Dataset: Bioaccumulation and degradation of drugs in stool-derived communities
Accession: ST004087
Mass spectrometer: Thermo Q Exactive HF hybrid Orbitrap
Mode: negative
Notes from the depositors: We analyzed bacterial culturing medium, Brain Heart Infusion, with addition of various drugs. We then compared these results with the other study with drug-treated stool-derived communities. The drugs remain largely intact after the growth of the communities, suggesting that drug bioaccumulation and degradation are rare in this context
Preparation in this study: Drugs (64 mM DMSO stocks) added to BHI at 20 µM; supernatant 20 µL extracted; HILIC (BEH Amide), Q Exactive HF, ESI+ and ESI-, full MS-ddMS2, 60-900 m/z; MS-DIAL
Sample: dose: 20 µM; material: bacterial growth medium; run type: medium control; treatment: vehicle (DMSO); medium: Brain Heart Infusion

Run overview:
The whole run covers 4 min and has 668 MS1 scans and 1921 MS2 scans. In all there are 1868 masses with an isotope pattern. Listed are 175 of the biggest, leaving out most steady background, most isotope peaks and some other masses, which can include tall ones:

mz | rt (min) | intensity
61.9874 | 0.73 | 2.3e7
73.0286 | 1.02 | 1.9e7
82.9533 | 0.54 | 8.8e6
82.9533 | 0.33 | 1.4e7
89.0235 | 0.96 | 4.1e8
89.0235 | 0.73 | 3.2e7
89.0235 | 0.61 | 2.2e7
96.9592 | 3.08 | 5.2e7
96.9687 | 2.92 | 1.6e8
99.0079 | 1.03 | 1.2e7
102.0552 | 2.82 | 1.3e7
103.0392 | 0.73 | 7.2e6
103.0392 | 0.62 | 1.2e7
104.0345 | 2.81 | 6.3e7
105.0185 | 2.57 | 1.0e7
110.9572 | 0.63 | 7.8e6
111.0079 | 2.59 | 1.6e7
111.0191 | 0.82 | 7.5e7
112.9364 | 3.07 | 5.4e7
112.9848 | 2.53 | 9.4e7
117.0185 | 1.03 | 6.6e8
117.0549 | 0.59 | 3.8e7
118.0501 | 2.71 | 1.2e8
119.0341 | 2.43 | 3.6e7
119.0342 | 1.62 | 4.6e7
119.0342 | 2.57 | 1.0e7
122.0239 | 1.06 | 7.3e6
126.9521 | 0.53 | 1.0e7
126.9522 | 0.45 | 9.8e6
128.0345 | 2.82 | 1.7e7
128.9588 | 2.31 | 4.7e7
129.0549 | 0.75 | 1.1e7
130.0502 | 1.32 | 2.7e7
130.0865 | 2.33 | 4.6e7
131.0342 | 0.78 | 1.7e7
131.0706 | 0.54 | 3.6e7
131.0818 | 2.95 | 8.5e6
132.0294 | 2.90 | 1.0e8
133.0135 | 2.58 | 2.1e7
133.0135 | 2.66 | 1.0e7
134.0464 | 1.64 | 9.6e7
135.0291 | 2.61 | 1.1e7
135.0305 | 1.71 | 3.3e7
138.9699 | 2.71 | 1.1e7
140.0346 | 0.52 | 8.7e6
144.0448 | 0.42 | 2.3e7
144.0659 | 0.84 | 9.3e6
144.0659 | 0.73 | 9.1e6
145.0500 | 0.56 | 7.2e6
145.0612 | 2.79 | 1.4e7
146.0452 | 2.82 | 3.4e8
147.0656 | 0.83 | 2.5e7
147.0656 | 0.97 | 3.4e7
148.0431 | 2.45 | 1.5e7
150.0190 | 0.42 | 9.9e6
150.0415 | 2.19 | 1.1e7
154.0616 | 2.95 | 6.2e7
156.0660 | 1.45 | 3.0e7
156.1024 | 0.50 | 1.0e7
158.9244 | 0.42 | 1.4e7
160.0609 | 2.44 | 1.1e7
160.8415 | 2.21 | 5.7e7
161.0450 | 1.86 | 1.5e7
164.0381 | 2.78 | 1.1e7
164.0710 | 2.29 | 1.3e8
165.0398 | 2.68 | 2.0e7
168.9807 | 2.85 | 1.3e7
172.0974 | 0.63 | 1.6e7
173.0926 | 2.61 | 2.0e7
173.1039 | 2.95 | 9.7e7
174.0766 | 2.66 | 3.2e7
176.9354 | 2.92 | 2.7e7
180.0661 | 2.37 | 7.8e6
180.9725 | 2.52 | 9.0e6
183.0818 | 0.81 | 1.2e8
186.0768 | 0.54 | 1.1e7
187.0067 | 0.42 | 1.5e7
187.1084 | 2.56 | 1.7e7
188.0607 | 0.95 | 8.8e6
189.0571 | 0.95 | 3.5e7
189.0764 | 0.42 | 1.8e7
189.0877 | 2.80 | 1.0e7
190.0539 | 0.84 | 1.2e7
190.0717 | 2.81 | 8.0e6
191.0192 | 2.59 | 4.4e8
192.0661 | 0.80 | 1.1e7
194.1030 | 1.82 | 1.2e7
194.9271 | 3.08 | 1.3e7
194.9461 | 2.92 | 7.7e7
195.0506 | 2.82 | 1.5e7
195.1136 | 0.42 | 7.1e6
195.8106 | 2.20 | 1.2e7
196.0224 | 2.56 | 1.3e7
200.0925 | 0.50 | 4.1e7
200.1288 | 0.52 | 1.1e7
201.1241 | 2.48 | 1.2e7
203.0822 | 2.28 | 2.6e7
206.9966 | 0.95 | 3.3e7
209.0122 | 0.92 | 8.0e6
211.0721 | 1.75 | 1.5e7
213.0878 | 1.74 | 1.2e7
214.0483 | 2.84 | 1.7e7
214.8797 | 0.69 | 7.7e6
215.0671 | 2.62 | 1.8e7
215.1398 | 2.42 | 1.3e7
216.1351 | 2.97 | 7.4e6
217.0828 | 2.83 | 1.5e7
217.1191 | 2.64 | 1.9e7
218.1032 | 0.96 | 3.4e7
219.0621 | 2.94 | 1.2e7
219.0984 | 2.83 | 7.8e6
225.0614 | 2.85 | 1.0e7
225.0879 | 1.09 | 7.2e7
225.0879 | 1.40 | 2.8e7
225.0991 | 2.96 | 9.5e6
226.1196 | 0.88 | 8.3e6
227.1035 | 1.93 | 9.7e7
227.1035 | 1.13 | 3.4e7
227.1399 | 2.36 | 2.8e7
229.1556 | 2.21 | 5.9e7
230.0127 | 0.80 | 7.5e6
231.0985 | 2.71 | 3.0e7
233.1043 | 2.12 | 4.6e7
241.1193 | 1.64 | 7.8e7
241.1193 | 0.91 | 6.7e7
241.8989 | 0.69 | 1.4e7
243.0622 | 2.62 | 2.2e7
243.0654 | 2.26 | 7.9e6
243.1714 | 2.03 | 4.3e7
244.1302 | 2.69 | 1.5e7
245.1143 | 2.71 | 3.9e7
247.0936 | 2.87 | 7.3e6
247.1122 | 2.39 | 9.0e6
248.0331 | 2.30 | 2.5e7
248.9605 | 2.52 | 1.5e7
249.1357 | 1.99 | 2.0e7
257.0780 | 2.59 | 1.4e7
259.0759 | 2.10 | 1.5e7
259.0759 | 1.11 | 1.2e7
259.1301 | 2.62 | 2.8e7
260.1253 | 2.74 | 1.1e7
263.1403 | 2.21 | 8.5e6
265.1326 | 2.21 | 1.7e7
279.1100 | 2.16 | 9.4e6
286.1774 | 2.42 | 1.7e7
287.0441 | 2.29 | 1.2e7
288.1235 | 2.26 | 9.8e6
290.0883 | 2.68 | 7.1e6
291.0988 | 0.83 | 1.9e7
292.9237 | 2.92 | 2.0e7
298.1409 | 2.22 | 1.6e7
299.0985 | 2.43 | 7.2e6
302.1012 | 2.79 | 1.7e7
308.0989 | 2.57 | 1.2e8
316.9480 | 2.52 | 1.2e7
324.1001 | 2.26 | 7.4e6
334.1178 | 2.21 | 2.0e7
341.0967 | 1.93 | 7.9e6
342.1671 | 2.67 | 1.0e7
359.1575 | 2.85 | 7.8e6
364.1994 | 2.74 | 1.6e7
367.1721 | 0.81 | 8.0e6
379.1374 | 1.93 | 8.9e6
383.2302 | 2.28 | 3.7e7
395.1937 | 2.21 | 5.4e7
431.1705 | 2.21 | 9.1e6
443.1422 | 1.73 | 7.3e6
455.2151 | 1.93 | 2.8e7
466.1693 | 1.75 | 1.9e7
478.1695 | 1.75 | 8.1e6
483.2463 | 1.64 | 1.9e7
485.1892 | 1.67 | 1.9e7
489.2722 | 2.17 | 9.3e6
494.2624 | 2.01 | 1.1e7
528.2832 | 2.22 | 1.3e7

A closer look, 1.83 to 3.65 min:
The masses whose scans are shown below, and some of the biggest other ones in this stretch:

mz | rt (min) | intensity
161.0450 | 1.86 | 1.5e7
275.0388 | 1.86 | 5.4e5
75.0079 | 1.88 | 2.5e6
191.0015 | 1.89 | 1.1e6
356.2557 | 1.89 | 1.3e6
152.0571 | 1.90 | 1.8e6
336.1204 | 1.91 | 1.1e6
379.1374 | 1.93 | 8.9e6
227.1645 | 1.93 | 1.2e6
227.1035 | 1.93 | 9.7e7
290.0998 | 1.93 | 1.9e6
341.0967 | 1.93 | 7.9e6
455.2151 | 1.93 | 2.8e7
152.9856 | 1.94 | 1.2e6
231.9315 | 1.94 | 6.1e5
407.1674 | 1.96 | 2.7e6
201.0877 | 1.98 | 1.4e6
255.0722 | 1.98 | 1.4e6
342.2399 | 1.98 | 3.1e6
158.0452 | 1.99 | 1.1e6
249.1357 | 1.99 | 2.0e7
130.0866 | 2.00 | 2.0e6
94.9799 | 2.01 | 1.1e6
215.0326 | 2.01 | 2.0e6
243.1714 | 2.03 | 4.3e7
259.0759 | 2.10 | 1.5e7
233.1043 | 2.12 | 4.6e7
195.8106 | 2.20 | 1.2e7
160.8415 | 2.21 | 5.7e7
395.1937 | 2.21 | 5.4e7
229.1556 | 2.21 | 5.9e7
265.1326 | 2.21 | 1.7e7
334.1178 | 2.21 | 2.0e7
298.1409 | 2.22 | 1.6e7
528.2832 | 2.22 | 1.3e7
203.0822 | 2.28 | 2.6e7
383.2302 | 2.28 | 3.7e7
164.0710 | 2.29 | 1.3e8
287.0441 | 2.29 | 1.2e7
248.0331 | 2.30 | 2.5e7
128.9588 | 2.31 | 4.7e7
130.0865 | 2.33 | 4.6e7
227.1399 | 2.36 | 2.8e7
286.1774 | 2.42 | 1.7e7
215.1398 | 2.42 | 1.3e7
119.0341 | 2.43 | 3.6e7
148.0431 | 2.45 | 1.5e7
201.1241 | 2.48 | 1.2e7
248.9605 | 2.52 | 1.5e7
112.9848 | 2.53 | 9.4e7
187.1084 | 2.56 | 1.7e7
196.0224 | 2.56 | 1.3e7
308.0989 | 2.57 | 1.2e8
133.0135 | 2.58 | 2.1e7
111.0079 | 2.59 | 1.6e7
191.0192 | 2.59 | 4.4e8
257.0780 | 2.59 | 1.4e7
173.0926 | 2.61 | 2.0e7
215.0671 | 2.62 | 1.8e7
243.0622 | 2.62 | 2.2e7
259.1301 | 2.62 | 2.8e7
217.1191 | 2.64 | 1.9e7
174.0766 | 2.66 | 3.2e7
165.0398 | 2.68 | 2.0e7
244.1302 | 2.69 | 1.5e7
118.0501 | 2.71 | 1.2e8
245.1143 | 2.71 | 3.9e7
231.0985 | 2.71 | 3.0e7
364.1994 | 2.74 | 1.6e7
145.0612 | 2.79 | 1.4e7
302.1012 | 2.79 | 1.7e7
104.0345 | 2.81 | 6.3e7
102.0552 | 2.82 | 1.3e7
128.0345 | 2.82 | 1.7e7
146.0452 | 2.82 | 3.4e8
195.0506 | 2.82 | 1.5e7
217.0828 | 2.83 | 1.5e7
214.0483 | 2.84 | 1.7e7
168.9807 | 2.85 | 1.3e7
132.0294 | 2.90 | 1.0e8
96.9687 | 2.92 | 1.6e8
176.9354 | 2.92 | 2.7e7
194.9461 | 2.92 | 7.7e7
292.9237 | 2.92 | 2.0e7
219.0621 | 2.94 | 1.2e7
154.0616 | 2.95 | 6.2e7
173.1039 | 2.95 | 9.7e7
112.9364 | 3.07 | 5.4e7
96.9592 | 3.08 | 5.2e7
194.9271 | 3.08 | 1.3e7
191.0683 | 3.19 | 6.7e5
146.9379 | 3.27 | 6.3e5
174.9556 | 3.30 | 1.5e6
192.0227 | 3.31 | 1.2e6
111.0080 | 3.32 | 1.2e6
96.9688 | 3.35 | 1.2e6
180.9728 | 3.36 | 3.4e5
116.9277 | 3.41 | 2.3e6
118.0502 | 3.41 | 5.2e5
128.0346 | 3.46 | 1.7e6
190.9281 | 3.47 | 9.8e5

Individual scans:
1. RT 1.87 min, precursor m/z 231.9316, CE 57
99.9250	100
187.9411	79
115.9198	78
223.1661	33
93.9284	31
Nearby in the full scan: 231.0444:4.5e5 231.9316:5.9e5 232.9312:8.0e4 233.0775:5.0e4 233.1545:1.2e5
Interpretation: Likely inorganic or metal-containing ion.

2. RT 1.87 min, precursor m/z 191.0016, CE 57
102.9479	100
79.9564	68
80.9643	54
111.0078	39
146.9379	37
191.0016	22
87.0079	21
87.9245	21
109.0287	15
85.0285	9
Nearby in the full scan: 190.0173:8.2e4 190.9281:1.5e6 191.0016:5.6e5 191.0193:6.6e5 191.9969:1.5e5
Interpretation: Tentative composition C6H7O5S-. The spectrum may be mixed.
Peaks: 80.9643: HO3S- | 85.0285: C4H5O2- | 87.0079: C3H3O3- | 109.0287: C6H5O2- (H2O3S lost) | 111.0078: C5H3O3- (CH4O2S lost) | 191.0016: precursor

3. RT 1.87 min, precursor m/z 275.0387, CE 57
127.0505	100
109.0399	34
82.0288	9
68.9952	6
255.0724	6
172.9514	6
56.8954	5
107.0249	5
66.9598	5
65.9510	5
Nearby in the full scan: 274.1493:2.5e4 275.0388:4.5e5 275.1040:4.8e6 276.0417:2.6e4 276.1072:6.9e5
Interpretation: Ion formula C8H10F3O7-; adduct and structure open. This ion alone may not settle the call. Much of the strong signal is not assigned to this ion. The spectrum may be mixed.

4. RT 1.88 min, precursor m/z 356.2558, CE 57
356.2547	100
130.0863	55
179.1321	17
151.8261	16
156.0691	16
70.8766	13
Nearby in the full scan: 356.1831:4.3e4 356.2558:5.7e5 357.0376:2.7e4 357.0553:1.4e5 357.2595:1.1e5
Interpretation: C18H34N3O4-; most likely C18H35N3O4 as [M-H]-. No structure assigned. A better scan would help confirm this.
Peaks: 130.0863: C6H12NO2- | 356.2547: precursor

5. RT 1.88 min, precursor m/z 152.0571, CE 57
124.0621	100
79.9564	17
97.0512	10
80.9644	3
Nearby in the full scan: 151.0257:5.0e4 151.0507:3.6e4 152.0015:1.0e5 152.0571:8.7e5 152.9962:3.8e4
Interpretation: Tentative composition C5H6N5O-.

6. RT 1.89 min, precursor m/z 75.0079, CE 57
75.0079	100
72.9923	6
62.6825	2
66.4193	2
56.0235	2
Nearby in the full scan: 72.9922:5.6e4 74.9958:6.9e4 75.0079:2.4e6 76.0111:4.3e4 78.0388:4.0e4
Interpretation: Ion formula C2H3O3-; adduct and structure open. A better scan would help confirm this.

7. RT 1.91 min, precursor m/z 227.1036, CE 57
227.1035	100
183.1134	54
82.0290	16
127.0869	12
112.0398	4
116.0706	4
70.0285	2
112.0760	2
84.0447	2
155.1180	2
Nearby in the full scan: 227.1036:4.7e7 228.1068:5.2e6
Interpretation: [M-H]- of C10H16N2O4; probably Pyroglutamylvaline, CC(C)C(NC(=O)C1CCC(=O)N1)C(=O)O or a near isomer. Class: Carboxylic acids and derivatives.
Peaks: 70.0285: C3H4NO- | 82.0290: C4H4NO- | 112.0398: C5H6NO2- | 116.0706: C5H10NO2- | 127.0869: C6H11N2O- | 183.1134: C9H15N2O2- (CO2 lost) | 227.1035: precursor

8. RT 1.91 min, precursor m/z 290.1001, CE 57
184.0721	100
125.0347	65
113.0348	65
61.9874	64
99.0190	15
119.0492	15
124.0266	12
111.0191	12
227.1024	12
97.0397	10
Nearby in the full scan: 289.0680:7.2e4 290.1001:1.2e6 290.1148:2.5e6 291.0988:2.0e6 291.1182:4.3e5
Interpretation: Appears at about the same time as scan 7, and together they fit one molecule, C10H16N2O4, as [M-H]- there and [M+NO3]- here. Without that clue: Tentative formulas, best first: C10H16N3O7- 0.14. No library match. The spectrum may be mixed.

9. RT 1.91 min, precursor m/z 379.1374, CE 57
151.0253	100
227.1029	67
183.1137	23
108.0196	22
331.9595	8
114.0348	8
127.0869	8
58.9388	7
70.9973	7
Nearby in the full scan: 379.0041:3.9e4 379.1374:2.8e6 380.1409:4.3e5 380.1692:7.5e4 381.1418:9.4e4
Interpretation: Tentative formulas, best first: C14H23N2O10- 0.08. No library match.

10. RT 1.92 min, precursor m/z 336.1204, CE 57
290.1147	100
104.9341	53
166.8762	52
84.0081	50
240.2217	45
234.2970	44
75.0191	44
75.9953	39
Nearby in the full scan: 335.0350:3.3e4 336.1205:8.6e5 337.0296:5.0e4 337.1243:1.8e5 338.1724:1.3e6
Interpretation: Tentative composition C15H18N3O6-. A better scan would help confirm this.
Peaks: 84.0081: C3H2NO2- | 290.1147: C14H16N3O4- (CH2O2 lost)

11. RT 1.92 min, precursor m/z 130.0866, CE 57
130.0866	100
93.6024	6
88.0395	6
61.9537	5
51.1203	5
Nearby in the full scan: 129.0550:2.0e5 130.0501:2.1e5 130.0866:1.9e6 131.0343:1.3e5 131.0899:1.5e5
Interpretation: Ion formula C6H12NO2-; adduct and structure open. A better scan would help confirm this.

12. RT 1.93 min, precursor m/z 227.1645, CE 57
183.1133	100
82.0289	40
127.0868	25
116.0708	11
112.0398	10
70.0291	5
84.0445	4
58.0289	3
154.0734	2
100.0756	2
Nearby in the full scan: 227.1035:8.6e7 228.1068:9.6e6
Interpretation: Formula: undetermined. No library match. The spectrum may be mixed.

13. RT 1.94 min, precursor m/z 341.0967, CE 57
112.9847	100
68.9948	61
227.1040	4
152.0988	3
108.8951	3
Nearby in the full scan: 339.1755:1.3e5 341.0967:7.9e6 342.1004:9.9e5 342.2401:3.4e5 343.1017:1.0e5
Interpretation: Comes out with scan 7, and together they fit one molecule, C10H16N2O4, as [M-H]- there and [M+CF3COO]- here. Tentatively Pyroglutamylvaline, CC(C)C(NC(=O)C1CCC(=O)N1)C(=O)O or a related isomer (C10H16N2O4, [M+CF3COO]-). Class: Carboxylic acids and derivatives. This ion alone may not settle the call.
Peaks: 68.9948: CF3- | 112.9847: C2F3O2-

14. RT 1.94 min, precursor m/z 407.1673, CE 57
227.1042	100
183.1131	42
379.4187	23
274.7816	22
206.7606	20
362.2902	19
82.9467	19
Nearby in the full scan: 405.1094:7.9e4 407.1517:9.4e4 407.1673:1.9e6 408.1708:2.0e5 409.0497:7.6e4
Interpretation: Losses from the precursor: C6H12O6 to 227.1042. Tentative formulas, best first: C16H27N2O10- 0.10. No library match.

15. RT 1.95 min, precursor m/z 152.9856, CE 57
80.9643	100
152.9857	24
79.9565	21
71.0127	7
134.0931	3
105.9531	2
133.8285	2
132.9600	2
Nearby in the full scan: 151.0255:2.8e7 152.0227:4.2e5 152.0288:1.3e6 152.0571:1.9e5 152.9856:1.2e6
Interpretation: Tentatively 3-Sulfopropanoic acid, O=C(O)CCS(=O)(=O)O (C3H6O5S, [M-H]-). Class: Organic sulfonic acids and derivatives.
Peaks: 71.0127: C3H3O2- (H2O3S lost) | 80.9643: HO3S- (C3H4O2 lost) | 152.9857: precursor
Possible structures for C3H6O5S [M-H]- (probability): 0.58 3-Sulfopropanoic acid, O=C(O)CCS(=O)(=O)O | 0.05 3-hydroxy-2-oxopropane-1-sulfonic acid, O=C(CO)CS(=O)(=O)O | 0.37 not listed

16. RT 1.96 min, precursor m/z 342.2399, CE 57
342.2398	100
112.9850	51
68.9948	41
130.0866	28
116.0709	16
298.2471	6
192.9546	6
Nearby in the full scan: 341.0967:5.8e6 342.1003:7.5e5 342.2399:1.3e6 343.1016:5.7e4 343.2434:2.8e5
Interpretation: C17H32N3O4-; most likely C17H33N3O4 as [M-H]-. No structure assigned.

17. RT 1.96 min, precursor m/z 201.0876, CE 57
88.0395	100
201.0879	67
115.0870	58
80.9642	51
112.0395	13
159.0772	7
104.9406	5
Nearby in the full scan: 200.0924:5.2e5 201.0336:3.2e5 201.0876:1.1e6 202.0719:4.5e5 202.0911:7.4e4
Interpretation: [M-H]- of C8H14N2O4; probably 2-[[(2S)-2-acetamidopropanoyl]amino]propanoic acid, CC(=O)NC(C)C(=O)NC(C)C(=O)O or a near isomer. Class: Carboxylic acids and derivatives.
Peaks: 88.0395: C3H6NO2- | 112.0395: C5H6NO2- (C3H7NO2 lost) | 115.0870: C5H11N2O- (C3H2O3 lost) | 159.0772: C6H11N2O3- (C2H2O lost) | 201.0879: precursor

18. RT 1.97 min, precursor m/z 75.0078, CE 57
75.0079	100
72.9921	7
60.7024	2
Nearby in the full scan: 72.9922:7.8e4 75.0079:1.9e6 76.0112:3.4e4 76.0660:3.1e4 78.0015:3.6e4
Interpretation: Ion formula C2H3O3-; adduct and structure open. A better scan would help confirm this.

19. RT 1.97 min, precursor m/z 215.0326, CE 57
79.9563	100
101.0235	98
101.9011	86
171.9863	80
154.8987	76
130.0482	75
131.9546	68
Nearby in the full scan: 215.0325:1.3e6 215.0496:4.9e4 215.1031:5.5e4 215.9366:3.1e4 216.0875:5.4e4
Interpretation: Likely inorganic or metal-containing ion.

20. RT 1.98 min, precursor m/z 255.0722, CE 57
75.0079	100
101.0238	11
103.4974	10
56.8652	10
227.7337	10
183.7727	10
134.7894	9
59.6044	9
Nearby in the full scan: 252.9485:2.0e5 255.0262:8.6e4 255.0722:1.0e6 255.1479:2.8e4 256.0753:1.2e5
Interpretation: Tentative composition C8H15O9-.
Peaks: 75.0079: C2H3O3- | 101.0238: C4H5O3-

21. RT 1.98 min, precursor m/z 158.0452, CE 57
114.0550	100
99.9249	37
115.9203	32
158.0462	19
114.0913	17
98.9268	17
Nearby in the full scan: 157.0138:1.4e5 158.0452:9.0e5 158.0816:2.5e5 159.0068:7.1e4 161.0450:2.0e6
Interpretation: C6H8NO4-; most likely C6H9NO4 as [M-H]-. No structure assigned.

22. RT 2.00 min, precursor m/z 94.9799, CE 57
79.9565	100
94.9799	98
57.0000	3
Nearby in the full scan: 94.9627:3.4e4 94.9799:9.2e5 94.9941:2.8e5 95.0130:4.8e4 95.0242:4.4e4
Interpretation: CH3O3S-; most likely CH4O3S as [M-H]-. No structure assigned. A better scan would help confirm this.
Possible structures for CH4O3S [M-H]- (probability): 0.19 Methanesulfonic acid, CS(=O)(=O)O | 0.05 methanesulfinoperoxoic acid, CS(=O)OO | 0.76 not listed

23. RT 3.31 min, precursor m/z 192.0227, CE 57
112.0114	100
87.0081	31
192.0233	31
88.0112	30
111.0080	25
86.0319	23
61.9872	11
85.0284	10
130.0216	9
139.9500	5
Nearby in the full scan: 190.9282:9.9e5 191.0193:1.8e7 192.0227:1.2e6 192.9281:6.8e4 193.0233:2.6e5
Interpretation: Tentative composition C6H7O7-. What was isolated is the M+1 isotope of that ion.

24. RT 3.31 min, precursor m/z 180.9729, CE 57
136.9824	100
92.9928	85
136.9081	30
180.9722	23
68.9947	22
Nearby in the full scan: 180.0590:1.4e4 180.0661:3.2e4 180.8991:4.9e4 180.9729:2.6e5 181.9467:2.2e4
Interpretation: Likely inorganic or metal-containing ion.

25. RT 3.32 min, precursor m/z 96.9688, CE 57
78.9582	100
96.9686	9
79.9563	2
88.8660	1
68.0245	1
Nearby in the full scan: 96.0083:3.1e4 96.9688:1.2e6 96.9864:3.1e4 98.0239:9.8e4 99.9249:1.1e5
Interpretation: Tentative composition CH2ClO3-. A better scan would help confirm this.
Peaks: 78.9582: CClO2- (H2O lost) | 96.9686: precursor

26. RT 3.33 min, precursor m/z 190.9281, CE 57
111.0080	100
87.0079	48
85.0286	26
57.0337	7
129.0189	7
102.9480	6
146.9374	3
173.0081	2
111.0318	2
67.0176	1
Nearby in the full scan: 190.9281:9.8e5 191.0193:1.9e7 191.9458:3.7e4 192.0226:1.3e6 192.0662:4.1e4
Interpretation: Likely inorganic or metal-containing ion. A better scan would help confirm this. The spectrum may be mixed.

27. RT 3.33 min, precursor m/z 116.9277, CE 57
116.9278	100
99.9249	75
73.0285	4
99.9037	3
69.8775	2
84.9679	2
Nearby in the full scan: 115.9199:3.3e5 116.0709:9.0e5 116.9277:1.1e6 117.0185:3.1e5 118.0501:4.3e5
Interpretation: Likely inorganic or metal-containing ion.

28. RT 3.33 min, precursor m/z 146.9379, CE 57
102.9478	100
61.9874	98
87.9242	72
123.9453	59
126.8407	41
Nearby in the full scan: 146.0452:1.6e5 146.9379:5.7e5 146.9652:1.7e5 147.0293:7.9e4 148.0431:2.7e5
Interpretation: Likely inorganic or metal-containing ion.

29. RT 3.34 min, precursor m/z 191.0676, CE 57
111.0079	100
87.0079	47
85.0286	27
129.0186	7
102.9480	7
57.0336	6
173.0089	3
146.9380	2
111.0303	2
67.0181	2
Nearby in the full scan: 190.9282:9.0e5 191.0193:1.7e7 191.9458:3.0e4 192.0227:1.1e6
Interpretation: Tentative composition C6H11N2O5-. The spectrum may be mixed.
Peaks: 57.0336: C3H5O- | 85.0286: C4H5O2- | 87.0079: C3H3O3- | 111.0079: C5H3O3- | 129.0186: C5H5O4- (CH6N2O lost)

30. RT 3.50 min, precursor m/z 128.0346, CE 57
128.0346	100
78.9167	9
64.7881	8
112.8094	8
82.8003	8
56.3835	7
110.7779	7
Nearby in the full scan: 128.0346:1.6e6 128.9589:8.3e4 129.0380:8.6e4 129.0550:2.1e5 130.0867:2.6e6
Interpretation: Tentative composition C5H6NO3-. A better scan would help confirm this.

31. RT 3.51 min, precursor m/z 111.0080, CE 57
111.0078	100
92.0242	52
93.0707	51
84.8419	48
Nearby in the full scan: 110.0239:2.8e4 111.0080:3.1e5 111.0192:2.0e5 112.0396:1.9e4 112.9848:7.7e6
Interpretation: Tentative composition C5H3O3-. A better scan would help confirm this. Much of the strong signal is not assigned to this ion.

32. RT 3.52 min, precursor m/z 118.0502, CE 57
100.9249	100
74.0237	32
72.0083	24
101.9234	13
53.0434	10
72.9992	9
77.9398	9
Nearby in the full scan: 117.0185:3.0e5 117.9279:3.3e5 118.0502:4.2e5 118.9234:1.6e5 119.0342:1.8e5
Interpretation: Tentative composition C4H8NO3-. This spectrum alone may not be enough to confirm it. The spectrum may be mixed.

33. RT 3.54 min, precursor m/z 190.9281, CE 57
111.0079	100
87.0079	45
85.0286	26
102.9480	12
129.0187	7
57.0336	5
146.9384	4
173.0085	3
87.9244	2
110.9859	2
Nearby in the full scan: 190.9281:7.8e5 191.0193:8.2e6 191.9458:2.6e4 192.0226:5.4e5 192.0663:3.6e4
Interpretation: Likely inorganic or metal-containing ion. A better scan would help confirm this. The spectrum may be mixed.

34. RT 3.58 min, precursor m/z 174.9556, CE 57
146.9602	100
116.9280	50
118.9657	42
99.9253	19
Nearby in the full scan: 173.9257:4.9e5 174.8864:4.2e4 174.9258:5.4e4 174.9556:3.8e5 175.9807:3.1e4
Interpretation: Likely inorganic or metal-containing ion.

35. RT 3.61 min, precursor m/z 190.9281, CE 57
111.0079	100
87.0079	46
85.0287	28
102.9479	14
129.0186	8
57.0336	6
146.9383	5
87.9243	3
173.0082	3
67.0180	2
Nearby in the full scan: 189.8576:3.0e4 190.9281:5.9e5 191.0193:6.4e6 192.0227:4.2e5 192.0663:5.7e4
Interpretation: Likely inorganic or metal-containing ion. A better scan would help confirm this. The spectrum may be mixed.

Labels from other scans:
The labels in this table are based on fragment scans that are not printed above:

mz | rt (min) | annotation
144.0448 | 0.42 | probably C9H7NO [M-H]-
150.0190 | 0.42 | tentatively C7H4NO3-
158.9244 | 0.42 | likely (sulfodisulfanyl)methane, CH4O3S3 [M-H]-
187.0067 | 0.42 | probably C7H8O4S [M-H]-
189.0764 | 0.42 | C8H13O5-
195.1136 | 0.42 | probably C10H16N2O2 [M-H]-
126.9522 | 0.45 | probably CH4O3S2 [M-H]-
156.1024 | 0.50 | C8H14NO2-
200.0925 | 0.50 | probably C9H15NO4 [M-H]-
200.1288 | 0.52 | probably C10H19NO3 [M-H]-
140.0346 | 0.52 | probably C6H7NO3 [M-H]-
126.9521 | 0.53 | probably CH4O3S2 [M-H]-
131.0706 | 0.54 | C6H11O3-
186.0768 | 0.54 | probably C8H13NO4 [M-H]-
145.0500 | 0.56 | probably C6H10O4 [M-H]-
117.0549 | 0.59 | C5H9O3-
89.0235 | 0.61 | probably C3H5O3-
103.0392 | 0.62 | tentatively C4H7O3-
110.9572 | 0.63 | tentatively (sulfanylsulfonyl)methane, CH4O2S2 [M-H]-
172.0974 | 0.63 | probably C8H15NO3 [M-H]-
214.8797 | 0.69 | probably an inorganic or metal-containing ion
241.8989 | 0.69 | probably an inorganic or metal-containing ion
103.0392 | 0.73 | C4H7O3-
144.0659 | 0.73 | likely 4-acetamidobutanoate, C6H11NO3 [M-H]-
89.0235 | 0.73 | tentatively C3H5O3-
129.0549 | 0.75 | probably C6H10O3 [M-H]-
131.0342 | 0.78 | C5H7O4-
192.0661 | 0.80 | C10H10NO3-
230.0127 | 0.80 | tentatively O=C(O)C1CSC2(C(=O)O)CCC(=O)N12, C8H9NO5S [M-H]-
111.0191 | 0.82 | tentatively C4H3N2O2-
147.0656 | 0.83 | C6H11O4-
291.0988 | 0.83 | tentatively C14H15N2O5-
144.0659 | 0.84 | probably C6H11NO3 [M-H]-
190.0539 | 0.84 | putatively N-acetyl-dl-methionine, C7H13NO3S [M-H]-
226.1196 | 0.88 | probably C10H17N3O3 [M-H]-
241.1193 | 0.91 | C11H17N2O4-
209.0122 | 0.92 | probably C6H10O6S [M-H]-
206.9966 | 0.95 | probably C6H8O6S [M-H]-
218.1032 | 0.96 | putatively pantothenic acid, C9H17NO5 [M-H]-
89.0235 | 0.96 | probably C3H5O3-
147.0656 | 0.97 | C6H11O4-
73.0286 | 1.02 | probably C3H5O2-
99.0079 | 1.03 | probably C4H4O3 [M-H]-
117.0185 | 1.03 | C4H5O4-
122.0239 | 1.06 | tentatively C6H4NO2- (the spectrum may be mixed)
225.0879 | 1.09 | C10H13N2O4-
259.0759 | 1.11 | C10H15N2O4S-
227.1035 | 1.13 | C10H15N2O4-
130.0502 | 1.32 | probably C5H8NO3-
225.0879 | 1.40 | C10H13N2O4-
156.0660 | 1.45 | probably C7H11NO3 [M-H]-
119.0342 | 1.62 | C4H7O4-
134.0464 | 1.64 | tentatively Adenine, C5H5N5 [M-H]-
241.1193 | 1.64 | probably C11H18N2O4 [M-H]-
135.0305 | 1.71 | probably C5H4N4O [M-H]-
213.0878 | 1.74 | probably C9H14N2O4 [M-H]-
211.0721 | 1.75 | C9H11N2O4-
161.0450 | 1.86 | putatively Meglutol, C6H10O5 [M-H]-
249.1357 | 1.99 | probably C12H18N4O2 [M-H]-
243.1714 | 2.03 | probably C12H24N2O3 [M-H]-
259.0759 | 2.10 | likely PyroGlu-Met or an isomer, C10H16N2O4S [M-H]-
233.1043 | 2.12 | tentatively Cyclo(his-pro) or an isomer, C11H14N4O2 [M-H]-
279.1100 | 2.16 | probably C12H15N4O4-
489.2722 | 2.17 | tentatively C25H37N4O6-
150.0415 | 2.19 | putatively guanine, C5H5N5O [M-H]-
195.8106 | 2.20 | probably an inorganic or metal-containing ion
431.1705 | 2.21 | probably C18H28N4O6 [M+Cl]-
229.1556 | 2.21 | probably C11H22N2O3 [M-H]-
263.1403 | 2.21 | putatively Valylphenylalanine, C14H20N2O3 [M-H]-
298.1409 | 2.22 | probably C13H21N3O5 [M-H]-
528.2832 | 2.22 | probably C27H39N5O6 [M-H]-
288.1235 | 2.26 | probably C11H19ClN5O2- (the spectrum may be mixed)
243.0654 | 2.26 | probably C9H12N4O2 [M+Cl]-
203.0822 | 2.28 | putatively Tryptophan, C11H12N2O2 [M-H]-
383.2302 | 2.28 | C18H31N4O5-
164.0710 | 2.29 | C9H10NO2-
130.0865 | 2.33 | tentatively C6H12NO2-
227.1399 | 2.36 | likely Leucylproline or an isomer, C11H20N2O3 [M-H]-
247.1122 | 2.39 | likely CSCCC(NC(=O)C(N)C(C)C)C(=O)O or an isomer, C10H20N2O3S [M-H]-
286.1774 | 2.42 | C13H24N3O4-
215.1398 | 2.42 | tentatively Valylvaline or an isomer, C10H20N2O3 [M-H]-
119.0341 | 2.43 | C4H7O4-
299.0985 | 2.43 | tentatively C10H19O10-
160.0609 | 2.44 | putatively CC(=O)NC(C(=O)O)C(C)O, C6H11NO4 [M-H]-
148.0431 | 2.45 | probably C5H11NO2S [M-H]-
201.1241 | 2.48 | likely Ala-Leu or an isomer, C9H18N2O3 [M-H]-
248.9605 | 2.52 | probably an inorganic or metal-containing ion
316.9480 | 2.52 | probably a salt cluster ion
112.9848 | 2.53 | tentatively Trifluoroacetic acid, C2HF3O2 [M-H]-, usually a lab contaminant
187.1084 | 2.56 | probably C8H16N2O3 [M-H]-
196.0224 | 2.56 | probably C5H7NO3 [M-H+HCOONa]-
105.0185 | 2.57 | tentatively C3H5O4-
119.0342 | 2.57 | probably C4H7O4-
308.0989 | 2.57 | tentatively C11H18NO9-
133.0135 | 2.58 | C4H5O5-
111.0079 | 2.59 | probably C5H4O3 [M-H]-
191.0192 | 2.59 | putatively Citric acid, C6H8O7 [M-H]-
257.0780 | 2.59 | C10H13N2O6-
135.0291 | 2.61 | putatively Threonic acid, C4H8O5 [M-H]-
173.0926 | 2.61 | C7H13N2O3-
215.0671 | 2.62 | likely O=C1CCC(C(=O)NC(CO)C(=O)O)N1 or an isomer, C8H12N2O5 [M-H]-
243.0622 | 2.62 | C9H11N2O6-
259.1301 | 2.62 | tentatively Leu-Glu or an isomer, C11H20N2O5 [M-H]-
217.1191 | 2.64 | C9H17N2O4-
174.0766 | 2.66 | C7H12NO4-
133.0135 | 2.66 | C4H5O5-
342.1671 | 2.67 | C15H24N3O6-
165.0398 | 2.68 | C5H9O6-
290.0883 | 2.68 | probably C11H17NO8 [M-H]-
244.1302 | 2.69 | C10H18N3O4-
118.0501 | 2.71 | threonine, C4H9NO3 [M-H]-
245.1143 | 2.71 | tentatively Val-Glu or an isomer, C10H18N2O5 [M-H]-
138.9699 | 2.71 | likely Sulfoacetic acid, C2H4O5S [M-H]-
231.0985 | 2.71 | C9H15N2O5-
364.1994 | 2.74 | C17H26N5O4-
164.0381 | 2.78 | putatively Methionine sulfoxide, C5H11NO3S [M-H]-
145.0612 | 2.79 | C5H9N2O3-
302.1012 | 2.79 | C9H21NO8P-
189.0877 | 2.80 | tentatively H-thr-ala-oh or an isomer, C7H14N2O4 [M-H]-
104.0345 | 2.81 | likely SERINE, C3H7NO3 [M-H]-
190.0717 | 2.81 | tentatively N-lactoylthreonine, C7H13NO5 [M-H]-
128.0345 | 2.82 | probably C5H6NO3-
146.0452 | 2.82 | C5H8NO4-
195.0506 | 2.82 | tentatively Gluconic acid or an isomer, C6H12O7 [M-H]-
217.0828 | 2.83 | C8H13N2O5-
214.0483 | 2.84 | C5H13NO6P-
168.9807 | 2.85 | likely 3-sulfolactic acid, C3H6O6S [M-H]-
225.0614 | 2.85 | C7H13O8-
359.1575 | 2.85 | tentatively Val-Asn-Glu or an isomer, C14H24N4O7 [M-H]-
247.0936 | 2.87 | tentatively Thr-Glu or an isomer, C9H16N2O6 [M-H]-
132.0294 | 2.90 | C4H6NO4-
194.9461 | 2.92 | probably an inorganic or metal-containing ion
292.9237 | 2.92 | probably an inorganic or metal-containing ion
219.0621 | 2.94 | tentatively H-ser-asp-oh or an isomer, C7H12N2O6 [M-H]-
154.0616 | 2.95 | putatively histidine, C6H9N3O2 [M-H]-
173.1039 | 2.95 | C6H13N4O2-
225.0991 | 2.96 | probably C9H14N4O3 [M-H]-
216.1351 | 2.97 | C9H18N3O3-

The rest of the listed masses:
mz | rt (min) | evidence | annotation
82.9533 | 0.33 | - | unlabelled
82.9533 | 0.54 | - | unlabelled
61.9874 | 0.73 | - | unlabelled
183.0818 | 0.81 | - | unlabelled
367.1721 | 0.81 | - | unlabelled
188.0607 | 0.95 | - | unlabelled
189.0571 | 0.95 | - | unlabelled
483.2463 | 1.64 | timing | probably [2M-H]- of the molecule that gives 241.1193 (C11H18N2O4)
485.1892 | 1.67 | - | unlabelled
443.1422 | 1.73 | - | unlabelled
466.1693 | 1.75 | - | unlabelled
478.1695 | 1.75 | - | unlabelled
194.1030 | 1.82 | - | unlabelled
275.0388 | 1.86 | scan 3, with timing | probably [M+CF3COO]- of the molecule that gives 161.0450 (putatively Meglutol)
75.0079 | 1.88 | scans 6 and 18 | probably C2H3O3-
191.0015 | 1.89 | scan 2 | tentatively C6H7O5S- (the spectrum may be mixed)
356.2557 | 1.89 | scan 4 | probably C18H35N3O4 [M-H]-
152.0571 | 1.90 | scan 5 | tentatively C5H6N5O-
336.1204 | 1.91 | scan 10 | tentatively C15H18N3O6-
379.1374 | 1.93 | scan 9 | unlabelled
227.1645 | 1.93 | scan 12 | unlabelled
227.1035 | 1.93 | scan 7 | likely Pyroglutamylvaline or an isomer, C10H16N2O4 [M-H]-
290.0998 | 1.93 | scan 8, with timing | probably [M+NO3]- of the molecule that gives 227.1035 (likely Pyroglutamylvaline or an isomer)
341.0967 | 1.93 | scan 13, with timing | probably [M+CF3COO]- of the molecule that gives 227.1035 (likely Pyroglutamylvaline or an isomer)
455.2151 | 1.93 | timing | probably [2M-H]- of the molecule that gives 227.1035 (likely Pyroglutamylvaline or an isomer)
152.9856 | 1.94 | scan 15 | tentatively 3-Sulfopropanoic acid, C3H6O5S [M-H]-
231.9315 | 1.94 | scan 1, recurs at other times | probably an inorganic or metal-containing ion (perhaps background, or a peak's tail)
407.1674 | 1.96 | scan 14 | unlabelled
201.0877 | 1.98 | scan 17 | likely 2-[[(2S)-2-acetamidopropanoyl]amino]propanoic acid or an isomer, C8H14N2O4 [M-H]-
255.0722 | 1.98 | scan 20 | tentatively C8H15O9-
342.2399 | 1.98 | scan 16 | probably C17H33N3O4 [M-H]-
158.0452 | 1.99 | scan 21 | probably C6H9NO4 [M-H]-
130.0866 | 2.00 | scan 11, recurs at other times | probably C6H12NO2- (perhaps background, or a peak's tail)
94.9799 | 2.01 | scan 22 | probably CH4O3S [M-H]-
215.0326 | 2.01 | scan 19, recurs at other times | probably an inorganic or metal-containing ion (perhaps background, or a peak's tail)
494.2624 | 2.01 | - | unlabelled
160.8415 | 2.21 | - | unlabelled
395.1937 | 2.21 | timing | probably [M-H]- of the molecule that gives 431.1705 (C18H28N4O6)
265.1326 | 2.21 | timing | probably [M+Cl]- of the molecule that gives 229.1556 (C11H22N2O3)
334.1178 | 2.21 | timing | probably [M+Cl]- of the molecule that gives 298.1409 (C13H21N3O5)
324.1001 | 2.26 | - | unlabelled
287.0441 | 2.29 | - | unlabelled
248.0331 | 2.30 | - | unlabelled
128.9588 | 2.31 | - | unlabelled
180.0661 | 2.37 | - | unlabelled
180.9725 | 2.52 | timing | probably [M-H+HCOONa]- of the molecule that gives 112.9848 (tentatively Trifluoroacetic acid), usually a lab contaminant
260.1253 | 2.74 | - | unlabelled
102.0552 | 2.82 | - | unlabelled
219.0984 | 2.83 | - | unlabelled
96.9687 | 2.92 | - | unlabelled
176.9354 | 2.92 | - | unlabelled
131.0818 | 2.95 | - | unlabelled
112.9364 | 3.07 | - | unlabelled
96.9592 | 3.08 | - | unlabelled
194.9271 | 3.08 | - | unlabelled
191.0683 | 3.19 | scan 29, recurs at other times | tentatively C6H11N2O5- (the spectrum may be mixed) (perhaps background, or a peak's tail)
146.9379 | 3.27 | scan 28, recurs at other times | probably an inorganic or metal-containing ion (perhaps background, or a peak's tail)
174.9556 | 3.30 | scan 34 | probably an inorganic or metal-containing ion
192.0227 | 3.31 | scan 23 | perhaps an isotope peak of C6H7O7-
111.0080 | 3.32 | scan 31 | tentatively C5H3O3- (the spectrum may be mixed)
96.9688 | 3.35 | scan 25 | tentatively CH2ClO3-
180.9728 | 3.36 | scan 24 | probably an inorganic or metal-containing ion
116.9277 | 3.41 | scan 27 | probably an inorganic or metal-containing ion
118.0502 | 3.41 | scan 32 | tentatively C4H8NO3- (the spectrum may be mixed)
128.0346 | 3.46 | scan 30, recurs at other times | tentatively C5H6NO3- (perhaps background, or a peak's tail)
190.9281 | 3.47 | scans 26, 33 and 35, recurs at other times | probably an inorganic or metal-containing ion (perhaps background, or a peak's tail)

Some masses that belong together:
- At 1.64 min, 2 masses probably come from one molecule, C11H18N2O4: 241.1193 [M-H]- and 483.2463 [2M-H]-.
- At 1.86 min, 2 masses probably come from one molecule, putatively Meglutol (C6H10O5): 161.0450 [M-H]- and 275.0388 [M+CF3COO]-.
- At 1.93 min, 4 masses probably come from one molecule, likely Pyroglutamylvaline or an isomer (C10H16N2O4): 227.1035 [M-H]-, 290.0998 [M+NO3]-, 341.0967 [M+CF3COO]- and 455.2151 [2M-H]-.
- At 2.21 min, 2 masses probably come from one molecule, C18H28N4O6: 431.1705 [M+Cl]- and 395.1937 [M-H]-.
- At 2.21 min, 2 masses probably come from one molecule, C11H22N2O3: 229.1556 [M-H]- and 265.1326 [M+Cl]-.
- At 2.22 min, 2 masses probably come from one molecule, C13H21N3O5: 298.1409 [M-H]- and 334.1178 [M+Cl]-.
- At 2.53 min, 2 masses probably come from one molecule, tentatively Trifluoroacetic acid (C2HF3O2), usually a lab contaminant: 112.9848 [M-H]- and 180.9725 [M-H+HCOONa]-.